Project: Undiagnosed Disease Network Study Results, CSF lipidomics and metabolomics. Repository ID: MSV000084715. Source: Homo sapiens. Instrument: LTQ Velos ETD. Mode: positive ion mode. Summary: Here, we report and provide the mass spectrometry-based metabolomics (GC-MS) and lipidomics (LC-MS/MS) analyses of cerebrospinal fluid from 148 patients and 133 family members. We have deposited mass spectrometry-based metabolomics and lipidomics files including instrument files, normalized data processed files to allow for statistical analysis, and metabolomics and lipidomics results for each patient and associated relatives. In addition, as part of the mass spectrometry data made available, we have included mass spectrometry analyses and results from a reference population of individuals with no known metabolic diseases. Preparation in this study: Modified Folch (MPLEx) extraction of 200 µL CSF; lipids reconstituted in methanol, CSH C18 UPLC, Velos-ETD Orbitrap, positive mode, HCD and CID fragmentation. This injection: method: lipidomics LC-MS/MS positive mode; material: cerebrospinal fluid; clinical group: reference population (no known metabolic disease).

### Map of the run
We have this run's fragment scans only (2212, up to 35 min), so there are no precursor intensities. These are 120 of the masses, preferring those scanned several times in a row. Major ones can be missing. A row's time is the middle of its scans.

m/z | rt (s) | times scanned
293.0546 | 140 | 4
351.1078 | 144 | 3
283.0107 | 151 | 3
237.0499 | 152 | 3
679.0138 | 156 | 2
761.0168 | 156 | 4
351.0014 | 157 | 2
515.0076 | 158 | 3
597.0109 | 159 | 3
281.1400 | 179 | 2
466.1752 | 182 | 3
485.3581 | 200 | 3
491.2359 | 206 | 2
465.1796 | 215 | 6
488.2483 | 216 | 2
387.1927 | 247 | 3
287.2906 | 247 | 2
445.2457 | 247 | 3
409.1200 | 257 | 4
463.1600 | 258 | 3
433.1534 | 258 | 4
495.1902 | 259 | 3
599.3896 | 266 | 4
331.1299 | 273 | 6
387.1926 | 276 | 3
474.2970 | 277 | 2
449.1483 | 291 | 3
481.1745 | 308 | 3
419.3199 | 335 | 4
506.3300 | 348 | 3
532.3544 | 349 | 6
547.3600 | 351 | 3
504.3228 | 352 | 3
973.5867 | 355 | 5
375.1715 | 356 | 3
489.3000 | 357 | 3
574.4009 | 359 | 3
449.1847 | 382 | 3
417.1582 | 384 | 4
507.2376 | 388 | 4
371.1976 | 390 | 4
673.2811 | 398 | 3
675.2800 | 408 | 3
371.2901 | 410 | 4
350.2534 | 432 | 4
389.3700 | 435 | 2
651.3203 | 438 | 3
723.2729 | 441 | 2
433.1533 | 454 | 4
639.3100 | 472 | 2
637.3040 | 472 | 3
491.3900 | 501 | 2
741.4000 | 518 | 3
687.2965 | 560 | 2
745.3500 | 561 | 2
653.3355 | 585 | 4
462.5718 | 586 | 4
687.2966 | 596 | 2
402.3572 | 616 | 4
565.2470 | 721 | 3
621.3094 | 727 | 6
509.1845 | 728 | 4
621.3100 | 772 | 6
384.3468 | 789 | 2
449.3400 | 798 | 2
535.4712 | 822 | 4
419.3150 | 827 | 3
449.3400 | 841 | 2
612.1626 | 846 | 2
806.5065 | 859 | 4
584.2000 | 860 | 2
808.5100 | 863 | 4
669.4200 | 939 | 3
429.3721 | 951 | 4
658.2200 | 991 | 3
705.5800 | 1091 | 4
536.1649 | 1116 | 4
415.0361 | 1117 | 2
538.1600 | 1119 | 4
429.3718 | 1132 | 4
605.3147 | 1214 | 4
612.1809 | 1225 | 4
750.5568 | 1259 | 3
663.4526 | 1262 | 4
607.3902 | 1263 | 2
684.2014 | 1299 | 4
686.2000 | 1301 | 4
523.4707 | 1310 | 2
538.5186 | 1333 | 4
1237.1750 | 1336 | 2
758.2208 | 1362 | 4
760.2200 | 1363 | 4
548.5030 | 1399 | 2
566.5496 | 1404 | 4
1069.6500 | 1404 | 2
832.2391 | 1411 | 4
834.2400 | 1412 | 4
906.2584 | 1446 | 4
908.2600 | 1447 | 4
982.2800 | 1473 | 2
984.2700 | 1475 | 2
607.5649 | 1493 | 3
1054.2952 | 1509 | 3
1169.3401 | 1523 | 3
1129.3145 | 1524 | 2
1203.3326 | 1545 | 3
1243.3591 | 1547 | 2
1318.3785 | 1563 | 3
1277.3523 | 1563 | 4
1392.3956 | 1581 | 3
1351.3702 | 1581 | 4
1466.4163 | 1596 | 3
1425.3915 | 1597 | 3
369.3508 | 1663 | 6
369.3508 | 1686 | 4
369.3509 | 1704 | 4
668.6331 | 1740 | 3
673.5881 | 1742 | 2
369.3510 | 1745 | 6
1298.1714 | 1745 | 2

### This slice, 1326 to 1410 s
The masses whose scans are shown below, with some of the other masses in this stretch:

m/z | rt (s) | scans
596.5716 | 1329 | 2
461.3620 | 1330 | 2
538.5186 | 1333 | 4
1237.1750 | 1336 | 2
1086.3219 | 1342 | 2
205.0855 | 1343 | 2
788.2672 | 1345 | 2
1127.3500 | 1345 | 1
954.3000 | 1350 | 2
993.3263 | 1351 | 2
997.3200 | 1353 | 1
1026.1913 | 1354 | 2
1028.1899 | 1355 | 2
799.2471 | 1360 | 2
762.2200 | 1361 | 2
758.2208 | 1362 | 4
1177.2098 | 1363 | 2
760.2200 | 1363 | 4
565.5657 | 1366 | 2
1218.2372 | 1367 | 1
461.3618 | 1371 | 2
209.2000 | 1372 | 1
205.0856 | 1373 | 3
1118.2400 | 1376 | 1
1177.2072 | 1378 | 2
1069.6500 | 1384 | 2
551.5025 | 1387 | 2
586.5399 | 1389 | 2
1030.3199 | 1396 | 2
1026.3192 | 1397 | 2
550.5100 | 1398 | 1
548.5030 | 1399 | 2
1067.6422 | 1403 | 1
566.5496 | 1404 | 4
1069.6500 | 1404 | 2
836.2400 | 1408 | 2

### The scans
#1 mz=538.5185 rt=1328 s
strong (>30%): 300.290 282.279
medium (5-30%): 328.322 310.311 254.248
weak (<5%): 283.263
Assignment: Ion C34H68NO3+, likely [M+H]+ of C34H67NO3; structure open. Estimated probability 0.98. Class: Fatty Acyls.
Peak assignments:
254.248 C16H32NO+
282.279 C18H36NO+
283.263 C18H35O2+
300.290 C18H38NO2+
310.311 C20H40NO+
328.322 C20H42NO2+
Structure candidates for C34H67NO3 [M+H]+, most likely first:
2-(hexadecanoylamino)ethyl hexadecanoate, CCCCCCCCCCCCCCCC(=O)NCCOC(=O)CCCCCCCCCCCCCCC 0.25
N-hexadecanoyl-N-(2-hydroxyethyl)hexadecanamide, CCCCCCCCCCCCCCCC(=O)N(CCO)C(=O)CCCCCCCCCCCCCCC 0.06
other 0.69

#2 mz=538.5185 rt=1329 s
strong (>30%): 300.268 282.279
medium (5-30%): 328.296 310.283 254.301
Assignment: Tentative composition C34H68NO3+. Estimated probability 0.68.
Peak assignments:
282.279 C18H36NO+
Structure candidates for C34H67NO3 [M+H]+, most likely first:
2-(hexadecanoylamino)ethyl hexadecanoate, CCCCCCCCCCCCCCCC(=O)NCCOC(=O)CCCCCCCCCCCCCCC 0.21
CCCCCCCCCCCCCCCCCCCCCCCCCCCC(=O)NC(CC(C)C)C(=O)O 0.07
other 0.72

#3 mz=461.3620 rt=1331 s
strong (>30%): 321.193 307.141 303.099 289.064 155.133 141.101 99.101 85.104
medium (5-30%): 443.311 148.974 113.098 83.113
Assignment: The ion is C29H49O4+. This scan alone may not settle the call. Much of the strong signal is not assigned to this ion.

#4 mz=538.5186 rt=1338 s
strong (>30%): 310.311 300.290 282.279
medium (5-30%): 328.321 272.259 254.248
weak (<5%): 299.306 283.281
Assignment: Ion C34H68NO3+, likely [M+H]+ of C34H67NO3; structure open. Estimated probability 0.98.
Peak assignments:
254.248 C16H32NO+
272.259 C16H34NO2+
282.279 C18H36NO+
300.290 C18H38NO2+
310.311 C20H40NO+
328.321 C20H42NO2+
Structure candidates for C34H67NO3 [M+H]+, most likely first:
2-(hexadecanoylamino)ethyl hexadecanoate, CCCCCCCCCCCCCCCC(=O)NCCOC(=O)CCCCCCCCCCCCCCC 0.25
N-hexadecanoyl-N-(2-hydroxyethyl)hexadecanamide, CCCCCCCCCCCCCCCC(=O)N(CCO)C(=O)CCCCCCCCCCCCCCC 0.06
other 0.69

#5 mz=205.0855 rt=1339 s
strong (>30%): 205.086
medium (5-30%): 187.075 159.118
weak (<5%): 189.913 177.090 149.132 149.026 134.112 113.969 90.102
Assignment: Tentative composition C12H13O3+. This scan alone may not settle the call.

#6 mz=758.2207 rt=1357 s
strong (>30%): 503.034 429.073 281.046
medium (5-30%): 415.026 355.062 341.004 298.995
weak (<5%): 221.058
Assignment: Reads as siloxane background ion. This scan alone may not settle the call. Estimated probability 0.93.

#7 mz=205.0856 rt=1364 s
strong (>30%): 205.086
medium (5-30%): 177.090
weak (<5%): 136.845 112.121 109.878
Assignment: Tentative composition C12H13O3+.

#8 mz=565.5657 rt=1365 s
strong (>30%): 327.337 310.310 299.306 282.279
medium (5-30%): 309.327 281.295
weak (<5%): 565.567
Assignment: Likely N-[2-(hexadecanoylamino)ethyl]octadecanamide, CCCCCCCCCCCCCCCCCC(=O)NCCNC(=O)CCCCCCCCCCCCCCC or a close isomer (C36H72N2O2, [M+H]+). Estimated probability 0.73. Class: Fatty Acyls.
Peak assignments:
281.295 C18H37N2+
282.279 C18H36NO+
299.306 C18H39N2O+
309.327 C20H41N2+
310.310 C20H40NO+
327.337 C20H43N2O+
565.567 C36H73N2O2+ (precursor)

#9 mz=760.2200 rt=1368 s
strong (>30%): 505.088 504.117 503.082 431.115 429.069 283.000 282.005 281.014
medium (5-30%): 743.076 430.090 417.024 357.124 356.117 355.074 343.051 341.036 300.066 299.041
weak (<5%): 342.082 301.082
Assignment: Reads as siloxane background ion. This scan alone may not settle the call. Estimated probability 0.93.

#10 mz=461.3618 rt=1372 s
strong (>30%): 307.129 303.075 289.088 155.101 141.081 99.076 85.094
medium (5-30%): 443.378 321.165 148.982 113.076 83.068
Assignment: The ion is C29H49O4+. This scan alone may not settle the call. Much of the strong signal is not assigned to this ion.

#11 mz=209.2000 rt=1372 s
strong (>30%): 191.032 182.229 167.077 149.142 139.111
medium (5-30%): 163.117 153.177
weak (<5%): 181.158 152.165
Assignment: Tentative composition C13H25N2+. This scan alone may not settle the call. Much of the strong signal is not assigned to this ion.

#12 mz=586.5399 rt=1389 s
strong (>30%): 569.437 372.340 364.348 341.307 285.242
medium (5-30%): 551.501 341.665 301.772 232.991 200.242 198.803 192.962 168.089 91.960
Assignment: [M+NH4]+ of DG 14:0_18:0, C35H68O5 (rule-based lipid annotation).
Peak assignments:
285.242 C17H33O3+
341.307 C21H41O3+
551.501 C35H67O4+ loss of H2O + NH3

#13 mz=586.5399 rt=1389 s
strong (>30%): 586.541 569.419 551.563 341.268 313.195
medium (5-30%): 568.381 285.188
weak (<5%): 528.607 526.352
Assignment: Tentative composition C35H72NO5+. This scan alone may not settle the call. Much of the strong signal is not assigned to this ion.

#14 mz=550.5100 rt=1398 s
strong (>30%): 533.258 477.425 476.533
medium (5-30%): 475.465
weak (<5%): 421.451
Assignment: Tentative composition C35H66NO3+. The selected precursor is its M+2 isotope peak.

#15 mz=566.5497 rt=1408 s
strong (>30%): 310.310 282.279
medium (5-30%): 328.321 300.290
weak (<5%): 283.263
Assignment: Ion C36H72NO3+, likely [M+H]+ of C36H71NO3; structure open. Estimated probability 0.99. Class: Fatty Acyls.
Peak assignments:
282.279 C18H36NO+
283.263 C18H35O2+
300.290 C18H38NO2+
310.310 C20H40NO+
328.321 C20H42NO2+
Structure candidates for C36H71NO3 [M+H]+, most likely first:
N-hexadecanoyl-N-(2-hydroxyethyl)octadecanamide, CCCCCCCCCCCCCCCCCC(=O)N(CCO)C(=O)CCCCCCCCCCCCCCC 0.06
CCCCCCCCCCCCCCCCCC(=O)NCCOC(=O)CCCCCCCCCCCCCCC (in silico) 0.03
CCCCCCCCCCCCCCCCCC(=O)OCCNC(=O)CCCCCCCCCCCCCCC (in silico) 0.03
other 0.88

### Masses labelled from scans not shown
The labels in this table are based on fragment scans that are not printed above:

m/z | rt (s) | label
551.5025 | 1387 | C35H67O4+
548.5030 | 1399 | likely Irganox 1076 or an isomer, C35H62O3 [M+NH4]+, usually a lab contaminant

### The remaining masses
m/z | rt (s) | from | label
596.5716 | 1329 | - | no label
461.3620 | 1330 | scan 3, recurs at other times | probably C29H49O4+ (the spectrum may be mixed) (perhaps background, or a peak's tail)
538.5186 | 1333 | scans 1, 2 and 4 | probably C34H67NO3 [M+H]+
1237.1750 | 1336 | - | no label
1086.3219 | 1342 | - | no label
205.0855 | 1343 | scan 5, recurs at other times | tentatively C12H13O3+ (perhaps background, or a peak's tail)
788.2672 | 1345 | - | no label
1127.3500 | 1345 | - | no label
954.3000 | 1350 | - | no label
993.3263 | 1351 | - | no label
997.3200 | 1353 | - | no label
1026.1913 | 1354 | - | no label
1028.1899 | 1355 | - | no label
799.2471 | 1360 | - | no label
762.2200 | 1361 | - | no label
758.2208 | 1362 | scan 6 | probably a siloxane background ion
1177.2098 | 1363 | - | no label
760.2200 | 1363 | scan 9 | probably a siloxane background ion
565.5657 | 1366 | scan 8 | likely N-[2-(hexadecanoylamino)ethyl]octadecanamide or an isomer, C36H72N2O2 [M+H]+, usually a lab contaminant
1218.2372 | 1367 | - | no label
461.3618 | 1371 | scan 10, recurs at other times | probably C29H49O4+ (the spectrum may be mixed) (perhaps background, or a peak's tail)
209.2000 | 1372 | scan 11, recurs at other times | tentatively C13H25N2+ (the spectrum may be mixed) (perhaps background, or a peak's tail)
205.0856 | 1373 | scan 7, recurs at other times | tentatively C12H13O3+ (perhaps background, or a peak's tail)
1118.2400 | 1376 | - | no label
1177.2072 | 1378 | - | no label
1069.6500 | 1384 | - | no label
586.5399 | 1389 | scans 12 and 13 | DG 14:0_18:0, C35H68O5 [M+NH4]+
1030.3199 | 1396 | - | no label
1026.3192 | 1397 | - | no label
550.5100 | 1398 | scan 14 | perhaps an isotope peak of C35H66NO3+
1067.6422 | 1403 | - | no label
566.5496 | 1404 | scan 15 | probably C36H71NO3 [M+H]+
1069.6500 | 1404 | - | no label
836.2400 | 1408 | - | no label